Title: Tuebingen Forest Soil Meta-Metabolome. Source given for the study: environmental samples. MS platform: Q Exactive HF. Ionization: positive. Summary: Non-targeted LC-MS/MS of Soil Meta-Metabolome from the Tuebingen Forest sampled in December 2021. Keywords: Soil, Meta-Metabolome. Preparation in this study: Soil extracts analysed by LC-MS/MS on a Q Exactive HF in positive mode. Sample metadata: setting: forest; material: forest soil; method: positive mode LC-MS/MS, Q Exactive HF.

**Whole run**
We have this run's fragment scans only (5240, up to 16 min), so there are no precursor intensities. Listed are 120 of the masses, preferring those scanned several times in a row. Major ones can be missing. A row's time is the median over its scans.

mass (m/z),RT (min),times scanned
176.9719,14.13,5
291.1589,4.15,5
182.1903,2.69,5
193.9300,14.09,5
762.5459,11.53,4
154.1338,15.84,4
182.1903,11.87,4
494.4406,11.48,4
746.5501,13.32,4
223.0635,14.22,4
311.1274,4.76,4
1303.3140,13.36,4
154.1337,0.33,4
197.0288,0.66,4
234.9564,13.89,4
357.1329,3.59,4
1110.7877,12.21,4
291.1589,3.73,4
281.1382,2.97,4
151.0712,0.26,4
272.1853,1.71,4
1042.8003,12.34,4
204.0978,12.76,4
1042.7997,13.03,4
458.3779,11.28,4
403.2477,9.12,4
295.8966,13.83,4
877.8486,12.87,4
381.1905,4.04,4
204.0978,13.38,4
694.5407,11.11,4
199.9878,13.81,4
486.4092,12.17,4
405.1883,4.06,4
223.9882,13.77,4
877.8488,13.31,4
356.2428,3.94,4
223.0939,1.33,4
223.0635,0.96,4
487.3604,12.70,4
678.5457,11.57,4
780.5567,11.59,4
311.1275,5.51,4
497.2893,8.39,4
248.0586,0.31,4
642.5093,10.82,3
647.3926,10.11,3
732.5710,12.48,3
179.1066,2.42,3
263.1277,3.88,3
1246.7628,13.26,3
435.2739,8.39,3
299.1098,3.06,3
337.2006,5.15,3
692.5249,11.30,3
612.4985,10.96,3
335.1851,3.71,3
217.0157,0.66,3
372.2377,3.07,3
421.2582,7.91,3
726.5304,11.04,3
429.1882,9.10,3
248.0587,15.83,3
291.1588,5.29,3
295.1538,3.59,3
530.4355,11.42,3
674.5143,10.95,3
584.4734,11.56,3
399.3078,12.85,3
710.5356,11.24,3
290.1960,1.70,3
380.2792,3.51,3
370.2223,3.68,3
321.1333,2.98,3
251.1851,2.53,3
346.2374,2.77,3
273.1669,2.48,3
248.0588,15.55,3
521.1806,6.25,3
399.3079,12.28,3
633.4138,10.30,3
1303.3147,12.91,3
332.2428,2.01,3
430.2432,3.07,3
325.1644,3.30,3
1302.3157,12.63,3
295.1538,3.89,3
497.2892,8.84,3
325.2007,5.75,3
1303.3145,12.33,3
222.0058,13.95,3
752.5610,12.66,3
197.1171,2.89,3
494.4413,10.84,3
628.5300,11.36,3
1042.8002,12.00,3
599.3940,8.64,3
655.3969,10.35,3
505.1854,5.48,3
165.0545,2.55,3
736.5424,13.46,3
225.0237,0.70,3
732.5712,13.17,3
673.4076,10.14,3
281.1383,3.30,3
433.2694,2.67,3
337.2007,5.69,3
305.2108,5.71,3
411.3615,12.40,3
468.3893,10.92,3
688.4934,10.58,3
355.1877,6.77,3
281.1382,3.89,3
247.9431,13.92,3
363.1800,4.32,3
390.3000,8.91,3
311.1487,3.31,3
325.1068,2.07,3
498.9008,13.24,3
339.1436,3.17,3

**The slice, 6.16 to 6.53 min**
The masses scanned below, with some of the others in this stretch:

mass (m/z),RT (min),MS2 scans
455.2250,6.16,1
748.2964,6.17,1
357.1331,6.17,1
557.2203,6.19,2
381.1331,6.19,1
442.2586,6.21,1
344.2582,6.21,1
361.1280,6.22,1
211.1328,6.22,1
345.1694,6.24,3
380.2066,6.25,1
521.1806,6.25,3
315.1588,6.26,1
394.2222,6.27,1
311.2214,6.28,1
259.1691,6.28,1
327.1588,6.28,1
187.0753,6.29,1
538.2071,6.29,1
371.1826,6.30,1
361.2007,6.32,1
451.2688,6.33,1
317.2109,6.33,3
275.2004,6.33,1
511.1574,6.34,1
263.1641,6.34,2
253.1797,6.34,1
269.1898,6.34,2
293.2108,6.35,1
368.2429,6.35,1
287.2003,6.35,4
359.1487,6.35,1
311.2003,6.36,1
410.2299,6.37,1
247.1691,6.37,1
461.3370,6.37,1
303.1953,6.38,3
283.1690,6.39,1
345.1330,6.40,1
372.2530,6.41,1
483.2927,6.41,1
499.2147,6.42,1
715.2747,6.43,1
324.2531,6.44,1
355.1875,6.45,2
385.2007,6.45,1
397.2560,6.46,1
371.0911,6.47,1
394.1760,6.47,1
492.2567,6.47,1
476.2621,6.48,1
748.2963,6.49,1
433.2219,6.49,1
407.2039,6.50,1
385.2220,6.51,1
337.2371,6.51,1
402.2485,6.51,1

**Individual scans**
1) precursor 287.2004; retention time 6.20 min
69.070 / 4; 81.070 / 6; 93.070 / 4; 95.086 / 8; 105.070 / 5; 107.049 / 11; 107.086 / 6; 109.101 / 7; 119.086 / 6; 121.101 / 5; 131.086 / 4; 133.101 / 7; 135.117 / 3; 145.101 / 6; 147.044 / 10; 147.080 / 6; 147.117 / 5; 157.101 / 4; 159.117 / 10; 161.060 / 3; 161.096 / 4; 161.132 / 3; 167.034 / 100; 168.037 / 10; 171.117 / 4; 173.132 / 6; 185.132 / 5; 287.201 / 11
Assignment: Ion formula C19H27O2+; adduct and structure open. Some main peaks are unassigned, so the spectrum may be mixed.

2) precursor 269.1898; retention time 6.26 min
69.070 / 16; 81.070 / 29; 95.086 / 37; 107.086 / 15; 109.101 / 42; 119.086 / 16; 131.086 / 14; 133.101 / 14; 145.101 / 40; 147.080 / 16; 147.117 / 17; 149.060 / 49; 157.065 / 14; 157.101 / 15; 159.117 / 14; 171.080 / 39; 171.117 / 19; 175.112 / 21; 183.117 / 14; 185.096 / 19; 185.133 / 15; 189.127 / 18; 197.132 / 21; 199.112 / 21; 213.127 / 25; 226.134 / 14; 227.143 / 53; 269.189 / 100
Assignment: Ion formula probably C19H25O+. (p = 0.65).
Peak assignments: 69.070 C5H9+ | 81.070 C6H9+ | 95.086 C7H11+ | 107.086 C8H11+ | 109.101 C8H13+ | 119.086 C9H11+ | 157.065 C11H9O+ | 171.080 C12H11O+ | 175.112 C12H15O+ | 183.117 C14H15+ | 185.096 C13H13O+ | 185.133 C14H17+ | 189.127 C13H17O+ | 197.132 C15H17+ | 199.112 C14H15O+ | 213.127 C15H17O+ | 227.143 C16H19O+ | 269.189 C19H25O+ (precursor)

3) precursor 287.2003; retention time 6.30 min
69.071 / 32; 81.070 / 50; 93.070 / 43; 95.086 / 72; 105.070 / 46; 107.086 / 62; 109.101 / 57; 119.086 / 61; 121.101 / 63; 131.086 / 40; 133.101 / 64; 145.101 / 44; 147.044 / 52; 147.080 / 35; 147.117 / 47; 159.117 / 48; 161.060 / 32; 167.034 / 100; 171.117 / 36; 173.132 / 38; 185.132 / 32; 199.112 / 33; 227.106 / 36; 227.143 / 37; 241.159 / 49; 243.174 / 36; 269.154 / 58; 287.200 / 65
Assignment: Ion formula C19H27O2+; adduct and structure open. (p = 1.00).
Peak assignments: 69.071 C5H9+ | 81.070 C6H9+ | 93.070 C7H9+ | 95.086 C7H11+ | 105.070 C8H9+ | 107.086 C8H11+ | 109.101 C8H13+ | 119.086 C9H11+ | 147.044 C9H7O2+ | 161.060 C10H9O2+ | 185.132 C14H17+ | 199.112 C14H15O+ | 227.143 C16H19O+ | 241.159 C17H21O+ | 243.174 C17H23O+ | 287.200 C19H27O2+ (precursor)

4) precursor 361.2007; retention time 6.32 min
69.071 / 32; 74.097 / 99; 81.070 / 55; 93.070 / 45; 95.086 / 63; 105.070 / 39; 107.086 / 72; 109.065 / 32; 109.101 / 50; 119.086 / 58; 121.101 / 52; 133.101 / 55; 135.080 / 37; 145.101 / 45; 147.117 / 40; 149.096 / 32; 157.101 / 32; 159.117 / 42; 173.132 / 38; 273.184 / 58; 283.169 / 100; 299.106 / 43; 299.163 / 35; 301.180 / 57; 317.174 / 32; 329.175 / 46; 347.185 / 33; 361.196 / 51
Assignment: Ion formula C21H29O5+; adduct and structure open. (p = 0.99).
Peak assignments: 69.071 C5H9+ | 81.070 C6H9+ | 93.070 C7H9+ | 95.086 C7H11+ | 105.070 C8H9+ | 107.086 C8H11+ | 109.065 C7H9O+ | 109.101 C8H13+ | 119.086 C9H11+ | 135.080 C9H11O+ | 283.169 C19H23O2+ | 301.180 C19H25O3+ | 329.175 C20H25O4+ | 347.185 C20H27O5+

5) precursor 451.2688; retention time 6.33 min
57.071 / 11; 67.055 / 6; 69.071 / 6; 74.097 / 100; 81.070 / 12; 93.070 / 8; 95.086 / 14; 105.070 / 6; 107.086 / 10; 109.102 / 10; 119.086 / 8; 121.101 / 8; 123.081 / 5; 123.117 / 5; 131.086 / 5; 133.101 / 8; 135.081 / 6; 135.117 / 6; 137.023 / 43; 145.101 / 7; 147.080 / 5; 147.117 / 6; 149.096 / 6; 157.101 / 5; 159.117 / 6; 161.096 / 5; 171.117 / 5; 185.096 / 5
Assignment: Ion formula probably C25H39O7+. Some main peaks are unassigned, so the spectrum may be mixed.

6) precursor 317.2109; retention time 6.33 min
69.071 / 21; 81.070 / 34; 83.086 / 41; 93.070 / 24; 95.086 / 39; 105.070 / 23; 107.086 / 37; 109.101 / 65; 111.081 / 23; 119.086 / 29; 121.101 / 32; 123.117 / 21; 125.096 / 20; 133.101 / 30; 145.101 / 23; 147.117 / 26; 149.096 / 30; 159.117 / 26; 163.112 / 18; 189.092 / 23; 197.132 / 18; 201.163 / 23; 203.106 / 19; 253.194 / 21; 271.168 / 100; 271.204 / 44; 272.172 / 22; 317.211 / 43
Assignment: Ion C20H29O3+, likely [M+H]+ of C20H28O3; structure open. (p = 0.84).
Candidates for C20H28O3 [M+H]+, with the chance of each: CC(C)c1ccc2c(c1)C(O)CC1C(C)(C(=O)O)CCCC21C 0.07 | C=CC1(C)CC2CCC3C(C)(C(=O)O)CCCC3(C)C2=CC1=O 0.07 | CC(C)(O)c1ccc2c(c1)CCC1C(C)(C(=O)O)CCCC21C 0.07 | 12-hydroxy-kaura-9(11),16-dien-18-oic acid, C=C1CC23CCC4C(C)(C(=O)O)CCCC4(C)C2=CC(O)C1C3 0.06 | CC1(C(=O)O)CCCC2(C)C3=CCC4CC3(C=C4CO)CCC12 0.04 | not listed 0.69
Peak assignments: 69.071 C5H9+ | 81.070 C6H9+ | 83.086 C6H11+ | 93.070 C7H9+ | 95.086 C7H11+ | 105.070 C8H9+ | 107.086 C8H11+ | 109.101 C8H13+ | 111.081 C7H11O+ | 119.086 C9H11+ | 123.117 C9H15+ | 125.096 C8H13O+ | 163.112 C11H15O+ | 189.092 C12H13O2+ | 197.132 C15H17+ | 201.163 C15H21+ | 203.106 C13H15O2+ | 253.194 C19H25+ | 317.211 C20H29O3+ (precursor)

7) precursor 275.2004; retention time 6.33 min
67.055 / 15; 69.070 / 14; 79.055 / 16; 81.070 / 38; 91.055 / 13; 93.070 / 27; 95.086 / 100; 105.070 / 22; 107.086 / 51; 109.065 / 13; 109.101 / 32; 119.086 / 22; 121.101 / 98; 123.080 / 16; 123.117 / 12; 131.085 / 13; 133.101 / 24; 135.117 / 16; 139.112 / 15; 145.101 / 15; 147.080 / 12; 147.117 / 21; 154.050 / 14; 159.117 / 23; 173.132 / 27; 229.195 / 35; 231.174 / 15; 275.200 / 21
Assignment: Ion formula C18H27O2+; adduct and structure open. (p = 1.00).
Peak assignments: 67.055 C5H7+ | 69.070 C5H9+ | 79.055 C6H7+ | 81.070 C6H9+ | 91.055 C7H7+ | 93.070 C7H9+ | 95.086 C7H11+ | 105.070 C8H9+ | 107.086 C8H11+ | 109.065 C7H9O+ | 109.101 C8H13+ | 119.086 C9H11+ | 123.080 C8H11O+ | 123.117 C9H15+ | 139.112 C9H15O+ | 229.195 C17H25+ | 231.174 C16H23O+ | 275.200 C18H27O2+ (precursor)

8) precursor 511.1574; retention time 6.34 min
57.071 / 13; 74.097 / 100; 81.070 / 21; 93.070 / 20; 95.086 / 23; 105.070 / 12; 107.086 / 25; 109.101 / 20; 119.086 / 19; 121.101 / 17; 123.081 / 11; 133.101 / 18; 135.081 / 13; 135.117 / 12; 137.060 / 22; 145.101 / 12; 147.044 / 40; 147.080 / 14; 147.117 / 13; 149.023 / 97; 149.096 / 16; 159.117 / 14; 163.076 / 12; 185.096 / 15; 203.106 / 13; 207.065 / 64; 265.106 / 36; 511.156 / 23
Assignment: Low-mass fragments fit 135.081 C9H11O+, 123.081 C8H11O+, 119.086 C9H11+, 109.101 C8H13+, 107.086 C8H11+, 105.070 C8H9+, 95.086 C7H11+, 93.070 C7H9+.

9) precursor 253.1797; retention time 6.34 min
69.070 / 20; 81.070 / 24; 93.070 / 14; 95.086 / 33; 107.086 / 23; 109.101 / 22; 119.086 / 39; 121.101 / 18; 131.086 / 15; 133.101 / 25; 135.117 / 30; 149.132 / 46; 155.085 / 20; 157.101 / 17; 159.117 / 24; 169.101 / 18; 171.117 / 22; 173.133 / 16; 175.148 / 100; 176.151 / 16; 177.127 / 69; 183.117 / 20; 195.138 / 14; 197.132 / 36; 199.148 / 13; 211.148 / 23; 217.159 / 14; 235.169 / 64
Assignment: Ion C15H25O3+, likely [M+H]+ of C15H24O3; structure open. (p = 0.97).
Peak assignments: 69.070 C5H9+ | 81.070 C6H9+ | 93.070 C7H9+ | 95.086 C7H11+ | 107.086 C8H11+ | 109.101 C8H13+ | 119.086 C9H11+ | 149.132 C11H17+ | 155.085 C12H11+ | 169.101 C13H13+ | 175.148 C13H19+ | 177.127 C12H17O+ | 183.117 C14H15+ | 195.138 C12H19O2+ | 199.148 C15H19+ | 217.159 C15H21O+ | 235.169 C15H23O2+

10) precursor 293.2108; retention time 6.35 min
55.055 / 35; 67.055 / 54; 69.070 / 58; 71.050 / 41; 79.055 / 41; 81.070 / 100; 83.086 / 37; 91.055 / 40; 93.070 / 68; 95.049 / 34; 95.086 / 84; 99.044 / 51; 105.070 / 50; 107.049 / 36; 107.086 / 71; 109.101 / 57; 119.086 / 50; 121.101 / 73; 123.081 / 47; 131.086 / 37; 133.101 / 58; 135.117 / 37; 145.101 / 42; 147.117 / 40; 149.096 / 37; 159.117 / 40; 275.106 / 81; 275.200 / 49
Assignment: Ion C18H29O3+, likely [M+H]+ of C18H28O3; structure open. (p = 0.87).
Peak assignments: 55.055 C4H7+ | 67.055 C5H7+ | 69.070 C5H9+ | 71.050 C4H7O+ | 79.055 C6H7+ | 81.070 C6H9+ | 83.086 C6H11+ | 91.055 C7H7+ | 93.070 C7H9+ | 95.049 C6H7O+ | 95.086 C7H11+ | 99.044 C5H7O2+ | 105.070 C8H9+ | 107.049 C7H7O+ | 107.086 C8H11+ | 109.101 C8H13+ | 119.086 C9H11+ | 123.081 C8H11O+ | 275.200 C18H27O2+

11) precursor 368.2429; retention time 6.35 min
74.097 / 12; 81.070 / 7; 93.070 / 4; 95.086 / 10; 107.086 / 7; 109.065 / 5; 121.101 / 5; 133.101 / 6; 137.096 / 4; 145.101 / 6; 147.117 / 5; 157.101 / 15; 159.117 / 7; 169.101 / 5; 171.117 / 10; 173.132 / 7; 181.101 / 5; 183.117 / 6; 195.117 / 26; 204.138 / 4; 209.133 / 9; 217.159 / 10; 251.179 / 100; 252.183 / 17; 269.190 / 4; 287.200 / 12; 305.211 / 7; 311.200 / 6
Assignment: Ion C20H34NO5+, likely [M+NH4]+ of C20H30O5; structure open. (p = 0.99).
Peak assignments: 81.070 C6H9+ | 93.070 C7H9+ | 95.086 C7H11+ | 107.086 C8H11+ | 109.065 C7H9O+ | 137.096 C9H13O+ | 169.101 C13H13+ | 181.101 C14H13+ | 183.117 C14H15+ | 195.117 C15H15+ | 204.138 C13H18NO+ | 217.159 C15H21O+ | 251.179 C19H23+ | 269.190 C19H25O+ | 287.200 C19H27O2+ | 305.211 C19H29O3+

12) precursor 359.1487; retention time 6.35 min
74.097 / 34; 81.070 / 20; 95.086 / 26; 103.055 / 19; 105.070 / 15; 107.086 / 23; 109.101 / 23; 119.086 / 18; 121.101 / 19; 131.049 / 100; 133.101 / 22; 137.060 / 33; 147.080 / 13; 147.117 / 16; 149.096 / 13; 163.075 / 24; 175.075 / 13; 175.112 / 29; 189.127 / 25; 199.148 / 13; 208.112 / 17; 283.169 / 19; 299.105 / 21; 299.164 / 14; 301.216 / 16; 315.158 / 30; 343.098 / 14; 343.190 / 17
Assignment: Ion C20H23O6+, likely [M+H]+ of C20H22O6; structure open. (p = 0.84).
Candidates for C20H22O6 [M+H]+, with the chance of each: COc1cc(C=CCOC(=O)CCc2ccc(O)c(OC)c2)ccc1O 0.18 | not listed 0.82
Peak assignments: 81.070 C6H9+ | 95.086 C7H11+ | 103.055 C8H7+ | 105.070 C8H9+ | 107.086 C8H11+ | 109.101 C8H13+ | 119.086 C9H11+ | 131.049 C9H7O+ | 137.060 C8H9O2+ | 163.075 C10H11O2+ | 175.075 C11H11O2+ | 175.112 C12H15O+ | 189.127 C13H17O+ | 199.148 C15H19+ | 315.158 C19H23O4+

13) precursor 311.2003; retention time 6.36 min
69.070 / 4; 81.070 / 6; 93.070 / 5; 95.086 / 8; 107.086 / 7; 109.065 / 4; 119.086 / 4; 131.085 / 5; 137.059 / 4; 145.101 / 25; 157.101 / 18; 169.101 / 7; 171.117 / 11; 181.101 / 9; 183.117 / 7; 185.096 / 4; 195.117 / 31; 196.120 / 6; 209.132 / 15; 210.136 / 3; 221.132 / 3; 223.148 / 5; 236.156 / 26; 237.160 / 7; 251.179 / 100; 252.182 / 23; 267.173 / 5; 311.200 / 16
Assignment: Ion formula C21H27O2+; adduct and structure open. (p = 1.00).
Candidates, with the chance of each: Methyl 7,15-dihydroxydehydroabietate, COC(=O)C1(C)CCCC2(C)c3ccc(C(C)(C)O)cc3C(O)CC12 as [M+H-2H2O]+ 0.14 | COC(=O)C1(C)CCCC2(C)C1=CC(O)c1cc(C(C)C)ccc12 as [M+H-H2O]+ 0.14 | not listed 0.72
Peak assignments: 69.070 C5H9+ | 81.070 C6H9+ | 93.070 C7H9+ | 95.086 C7H11+ | 107.086 C8H11+ | 109.065 C7H9O+ | 137.059 C8H9O2+ | 169.101 C13H13+ | 181.101 C14H13+ | 183.117 C14H15+ | 185.096 C13H13O+ | 195.117 C15H15+ | 209.132 C16H17+ | 223.148 C17H19+ | 236.156 C18H20+• | 251.179 C19H23+ | 311.200 C21H27O2+ (precursor)

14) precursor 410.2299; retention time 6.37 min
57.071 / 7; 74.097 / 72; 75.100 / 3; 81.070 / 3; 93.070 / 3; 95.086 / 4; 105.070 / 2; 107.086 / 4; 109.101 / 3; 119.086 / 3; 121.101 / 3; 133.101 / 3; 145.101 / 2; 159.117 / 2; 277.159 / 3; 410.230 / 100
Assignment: Ion formula probably C23H33NNaO4+. Another ion of the same compound would help confirm this. (p = 0.90).
Peak assignments: 57.071 C4H9+ | 74.097 C4H12N+ | 81.070 C6H9+ | 95.086 C7H11+ | 107.086 C8H11+ | 109.101 C8H13+ | 410.230 C23H33NNaO4+ (precursor)

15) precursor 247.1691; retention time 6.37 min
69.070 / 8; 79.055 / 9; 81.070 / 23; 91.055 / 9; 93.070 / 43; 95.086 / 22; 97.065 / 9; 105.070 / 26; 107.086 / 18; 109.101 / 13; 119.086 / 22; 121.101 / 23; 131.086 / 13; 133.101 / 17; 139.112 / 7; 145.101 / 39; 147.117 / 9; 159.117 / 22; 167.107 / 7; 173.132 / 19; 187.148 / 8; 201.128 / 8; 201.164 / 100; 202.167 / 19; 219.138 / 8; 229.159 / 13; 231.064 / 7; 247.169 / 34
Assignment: Ion formula C16H23O2+; adduct and structure open. (p = 1.00).
Peak assignments: 69.070 C5H9+ | 79.055 C6H7+ | 81.070 C6H9+ | 91.055 C7H7+ | 93.070 C7H9+ | 95.086 C7H11+ | 97.065 C6H9O+ | 105.070 C8H9+ | 107.086 C8H11+ | 109.101 C8H13+ | 119.086 C9H11+ | 139.112 C9H15O+ | 167.107 C10H15O2+ | 187.148 C14H19+ | 201.128 C14H17O+ | 201.164 C15H21+ | 219.138 C14H19O2+ | 229.159 C16H21O+ | 247.169 C16H23O2+ (precursor)

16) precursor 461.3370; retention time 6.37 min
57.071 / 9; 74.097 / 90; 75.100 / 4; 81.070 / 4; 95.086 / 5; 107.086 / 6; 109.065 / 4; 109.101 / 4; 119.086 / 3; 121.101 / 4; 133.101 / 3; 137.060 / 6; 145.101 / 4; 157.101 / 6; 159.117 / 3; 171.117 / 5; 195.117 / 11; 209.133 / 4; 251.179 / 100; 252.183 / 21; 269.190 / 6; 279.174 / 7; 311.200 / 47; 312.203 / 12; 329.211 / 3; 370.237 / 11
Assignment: Tentative formulas, best first: C27H45N2O4+ 0.54. The first would be C27H44N2O4 as [M+H]+. Assuming C27H45N2O4+: fragment formulas: 269.190 C19H25O+, 251.179 C19H23+, 195.117 C15H15+, 137.060 C8H9O2+, 107.086 C8H11+, 95.086 C7H11+, 81.070 C6H9+, 74.097 C4H12N+, 57.071 C4H9+.

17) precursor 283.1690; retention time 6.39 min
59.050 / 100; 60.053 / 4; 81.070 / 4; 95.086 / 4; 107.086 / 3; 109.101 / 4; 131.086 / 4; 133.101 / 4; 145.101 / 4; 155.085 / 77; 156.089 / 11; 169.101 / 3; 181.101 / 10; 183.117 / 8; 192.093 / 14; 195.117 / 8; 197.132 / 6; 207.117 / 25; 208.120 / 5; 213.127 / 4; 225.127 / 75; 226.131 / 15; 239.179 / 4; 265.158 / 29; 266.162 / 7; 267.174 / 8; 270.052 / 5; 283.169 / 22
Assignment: Ion formula C19H23O2+; adduct and structure open. (p = 1.00).
Peak assignments: 59.050 C3H7O+ | 95.086 C7H11+ | 155.085 C12H11+ | 181.101 C14H13+ | 183.117 C14H15+ | 192.093 C15H12+• | 195.117 C15H15+ | 197.132 C15H17+ | 207.117 C16H15+ | 225.127 C16H17O+ | 239.179 C18H23+ | 265.158 C19H21O+ | 283.169 C19H23O2+ (precursor)

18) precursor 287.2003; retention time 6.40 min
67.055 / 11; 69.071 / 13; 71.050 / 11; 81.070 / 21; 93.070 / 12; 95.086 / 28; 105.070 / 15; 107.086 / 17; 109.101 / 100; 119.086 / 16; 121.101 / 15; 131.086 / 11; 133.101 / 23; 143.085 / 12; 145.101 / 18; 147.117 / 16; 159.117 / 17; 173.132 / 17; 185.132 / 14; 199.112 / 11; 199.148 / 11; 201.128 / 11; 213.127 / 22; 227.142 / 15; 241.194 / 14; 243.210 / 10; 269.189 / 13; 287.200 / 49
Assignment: Ion formula C19H27O2+; adduct and structure open. (p = 1.00).
Peak assignments: 67.055 C5H7+ | 69.071 C5H9+ | 71.050 C4H7O+ | 81.070 C6H9+ | 93.070 C7H9+ | 95.086 C7H11+ | 105.070 C8H9+ | 107.086 C8H11+ | 109.101 C8H13+ | 119.086 C9H11+ | 143.085 C11H11+ | 185.132 C14H17+ | 199.112 C14H15O+ | 199.148 C15H19+ | 201.128 C14H17O+ | 213.127 C15H17O+ | 227.142 C16H19O+ | 287.200 C19H27O2+ (precursor)

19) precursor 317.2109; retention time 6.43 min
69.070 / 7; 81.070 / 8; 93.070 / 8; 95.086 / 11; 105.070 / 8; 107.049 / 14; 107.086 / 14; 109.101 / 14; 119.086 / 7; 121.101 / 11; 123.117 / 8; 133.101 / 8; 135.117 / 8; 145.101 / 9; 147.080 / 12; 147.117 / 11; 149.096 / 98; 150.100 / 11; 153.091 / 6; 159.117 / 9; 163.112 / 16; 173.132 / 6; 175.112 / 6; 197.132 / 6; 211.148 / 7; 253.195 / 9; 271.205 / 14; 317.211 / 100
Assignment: Ion formula C20H29O3+; adduct and structure open. (p = 1.00). Likely class: Prenol lipids.
Peak assignments: 69.070 C5H9+ | 81.070 C6H9+ | 93.070 C7H9+ | 95.086 C7H11+ | 105.070 C8H9+ | 107.049 C7H7O+ | 107.086 C8H11+ | 109.101 C8H13+ | 119.086 C9H11+ | 123.117 C9H15+ | 153.091 C9H13O2+ | 163.112 C11H15O+ | 175.112 C12H15O+ | 197.132 C15H17+ | 211.148 C16H19+ | 253.195 C19H25+ | 271.205 C19H27O+ | 317.211 C20H29O3+ (precursor)

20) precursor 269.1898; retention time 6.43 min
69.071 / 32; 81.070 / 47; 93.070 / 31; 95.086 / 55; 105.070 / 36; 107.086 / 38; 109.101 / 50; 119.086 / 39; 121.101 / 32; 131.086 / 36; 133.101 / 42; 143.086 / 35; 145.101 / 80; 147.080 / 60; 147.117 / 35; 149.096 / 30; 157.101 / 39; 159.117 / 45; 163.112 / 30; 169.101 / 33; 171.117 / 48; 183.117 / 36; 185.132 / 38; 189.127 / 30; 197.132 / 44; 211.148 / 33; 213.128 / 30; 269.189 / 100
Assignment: Ion formula C19H25O+; adduct and structure open. (p = 1.00).
Peak assignments: 69.071 C5H9+ | 81.070 C6H9+ | 93.070 C7H9+ | 95.086 C7H11+ | 105.070 C8H9+ | 107.086 C8H11+ | 109.101 C8H13+ | 119.086 C9H11+ | 143.086 C11H11+ | 163.112 C11H15O+ | 169.101 C13H13+ | 183.117 C14H15+ | 185.132 C14H17+ | 189.127 C13H17O+ | 197.132 C15H17+ | 211.148 C16H19+ | 213.128 C15H17O+ | 269.189 C19H25O+ (precursor)

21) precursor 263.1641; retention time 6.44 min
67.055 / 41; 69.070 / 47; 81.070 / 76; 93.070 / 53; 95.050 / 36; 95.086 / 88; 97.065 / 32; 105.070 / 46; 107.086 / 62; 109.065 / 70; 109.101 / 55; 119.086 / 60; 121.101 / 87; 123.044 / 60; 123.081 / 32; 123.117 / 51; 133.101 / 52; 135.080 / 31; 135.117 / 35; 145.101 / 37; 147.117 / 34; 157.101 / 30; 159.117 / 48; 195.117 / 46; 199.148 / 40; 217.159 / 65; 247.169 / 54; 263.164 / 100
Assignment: Ion formula C16H23O3+; adduct and structure open. (p = 1.00).
Peak assignments: 67.055 C5H7+ | 69.070 C5H9+ | 81.070 C6H9+ | 93.070 C7H9+ | 95.050 C6H7O+ | 95.086 C7H11+ | 97.065 C6H9O+ | 105.070 C8H9+ | 107.086 C8H11+ | 109.065 C7H9O+ | 109.101 C8H13+ | 119.086 C9H11+ | 123.044 C7H7O2+ | 123.081 C8H11O+ | 123.117 C9H15+ | 135.080 C9H11O+ | 195.117 C15H15+ | 199.148 C15H19+ | 217.159 C15H21O+ | 263.164 C16H23O3+ (precursor)

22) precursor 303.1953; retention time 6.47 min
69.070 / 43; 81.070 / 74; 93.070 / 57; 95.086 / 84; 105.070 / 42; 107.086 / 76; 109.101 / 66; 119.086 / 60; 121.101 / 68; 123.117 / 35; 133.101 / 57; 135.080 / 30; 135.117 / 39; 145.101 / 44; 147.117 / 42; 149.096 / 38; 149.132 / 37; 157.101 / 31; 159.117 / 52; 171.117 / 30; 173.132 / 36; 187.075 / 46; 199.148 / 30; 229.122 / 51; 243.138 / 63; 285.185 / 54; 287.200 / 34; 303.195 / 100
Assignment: Level 3: related to the [M+H-H2O]+ ion of 7-hydroxy-10-(hydroxymethyl)-4,8,11,15-tetramethylbicyclo[11.2.0]pentadeca-4,8,14-trien-6-one, CC1=CC(=O)C(O)C(C)=CC(CO)C(C)CC2C=C(C)C2CC1, with +O -CH2 (+1.9793 Da). That gives C19H27O3+. The scaffold is a hypothesis.
Peak assignments: 69.070 C5H9+ | 81.070 C6H9+ | 93.070 C7H9+ | 95.086 C7H11+ | 105.070 C8H9+ | 107.086 C8H11+ | 109.101 C8H13+ | 119.086 C9H11+ | 123.117 C9H15+ | 135.080 C9H11O+ | 199.148 C15H19+ | 229.122 C15H17O2+ | 243.138 C16H19O2+ | 285.185 C19H25O2+ | 303.195 C19H27O3+ (precursor)

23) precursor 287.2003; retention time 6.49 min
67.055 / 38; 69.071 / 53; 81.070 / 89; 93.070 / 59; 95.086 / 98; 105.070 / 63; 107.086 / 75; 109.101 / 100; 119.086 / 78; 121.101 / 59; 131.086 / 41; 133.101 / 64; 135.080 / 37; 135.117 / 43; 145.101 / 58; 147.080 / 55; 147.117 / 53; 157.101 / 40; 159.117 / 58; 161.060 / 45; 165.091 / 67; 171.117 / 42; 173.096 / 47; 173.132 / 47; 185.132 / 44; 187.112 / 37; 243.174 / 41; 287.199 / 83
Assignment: Ion formula C19H27O2+; adduct and structure open. (p = 0.99).
Peak assignments: 67.055 C5H7+ | 69.071 C5H9+ | 81.070 C6H9+ | 93.070 C7H9+ | 95.086 C7H11+ | 105.070 C8H9+ | 107.086 C8H11+ | 109.101 C8H13+ | 119.086 C9H11+ | 135.080 C9H11O+ | 161.060 C10H9O2+ | 165.091 C10H13O2+ | 173.096 C12H13O+ | 185.132 C14H17+ | 187.112 C13H15O+ | 243.174 C17H23O+ | 287.199 C19H27O2+ (precursor)

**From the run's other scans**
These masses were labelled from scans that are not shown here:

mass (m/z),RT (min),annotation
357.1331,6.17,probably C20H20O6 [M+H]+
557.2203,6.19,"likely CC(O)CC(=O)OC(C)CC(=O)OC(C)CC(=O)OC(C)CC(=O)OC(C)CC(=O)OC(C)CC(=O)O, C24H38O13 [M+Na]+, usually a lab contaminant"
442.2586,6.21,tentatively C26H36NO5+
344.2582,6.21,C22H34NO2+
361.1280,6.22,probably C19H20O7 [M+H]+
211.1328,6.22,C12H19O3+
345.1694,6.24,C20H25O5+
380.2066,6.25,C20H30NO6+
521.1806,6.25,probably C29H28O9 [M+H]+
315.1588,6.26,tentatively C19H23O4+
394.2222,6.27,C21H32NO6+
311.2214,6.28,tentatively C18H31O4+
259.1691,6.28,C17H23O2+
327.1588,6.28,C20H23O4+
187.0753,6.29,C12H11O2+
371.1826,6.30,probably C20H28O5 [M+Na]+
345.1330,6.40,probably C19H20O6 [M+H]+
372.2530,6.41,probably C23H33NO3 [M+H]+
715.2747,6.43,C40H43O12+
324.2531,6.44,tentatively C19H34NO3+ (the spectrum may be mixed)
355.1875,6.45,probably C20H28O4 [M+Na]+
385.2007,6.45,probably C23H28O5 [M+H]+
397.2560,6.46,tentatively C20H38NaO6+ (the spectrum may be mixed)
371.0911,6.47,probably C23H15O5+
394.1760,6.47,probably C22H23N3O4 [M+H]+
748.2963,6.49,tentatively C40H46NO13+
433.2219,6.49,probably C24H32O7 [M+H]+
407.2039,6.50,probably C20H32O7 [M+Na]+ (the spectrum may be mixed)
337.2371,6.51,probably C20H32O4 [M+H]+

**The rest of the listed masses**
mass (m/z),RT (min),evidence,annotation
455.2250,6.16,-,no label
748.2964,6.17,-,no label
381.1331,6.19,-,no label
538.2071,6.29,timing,probably [M+NH4]+ of the molecule that gives 521.1806 (C29H28O9)
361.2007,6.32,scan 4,C21H29O5+
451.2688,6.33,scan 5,tentatively C25H39O7+ (the spectrum may be mixed)
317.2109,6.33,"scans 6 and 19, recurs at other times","probably C20H28O3 [M+H]+ (perhaps background, or a peak's tail)"
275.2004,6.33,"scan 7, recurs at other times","C18H27O2+ (perhaps background, or a peak's tail)"
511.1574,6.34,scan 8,no label
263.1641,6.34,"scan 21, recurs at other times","C16H23O3+ (perhaps background, or a peak's tail)"
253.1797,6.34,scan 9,probably C15H24O3 [M+H]+
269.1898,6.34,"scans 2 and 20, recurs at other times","tentatively C19H25O+ (perhaps background, or a peak's tail)"
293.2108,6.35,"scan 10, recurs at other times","probably C18H28O3 [M+H]+ (perhaps background, or a peak's tail)"
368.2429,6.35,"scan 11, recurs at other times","probably C20H30O5 [M+NH4]+ (perhaps background, or a peak's tail)"
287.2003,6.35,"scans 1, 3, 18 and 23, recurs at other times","probably C19H27O2+ (the spectrum may be mixed) (perhaps background, or a peak's tail)"
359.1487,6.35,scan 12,probably C20H22O6 [M+H]+
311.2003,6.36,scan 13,C21H27O2+
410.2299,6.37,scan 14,tentatively C23H33NNaO4+
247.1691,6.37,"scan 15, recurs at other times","C16H23O2+ (perhaps background, or a peak's tail)"
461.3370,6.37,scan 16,no label
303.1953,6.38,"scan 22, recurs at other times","C19H27O3+ (perhaps background, or a peak's tail)"
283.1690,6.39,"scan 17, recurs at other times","C19H23O2+ (perhaps background, or a peak's tail)"
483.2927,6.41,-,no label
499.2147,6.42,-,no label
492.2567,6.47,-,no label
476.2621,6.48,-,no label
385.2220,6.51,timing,probably [M+H]+ of the molecule that gives 407.2039 (C20H32O7)
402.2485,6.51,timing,probably [M+NH4]+ of the molecule that gives 407.2039 (C20H32O7)

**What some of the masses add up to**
- At 6.25 min, 2 masses probably come from one molecule, C29H28O9: 521.1806 [M+H]+ and 538.2071 [M+NH4]+.
- At 6.50 min, 3 masses probably come from one molecule, C20H32O7: 407.2039 [M+Na]+, 385.2220 [M+H]+ and 402.2485 [M+NH4]+.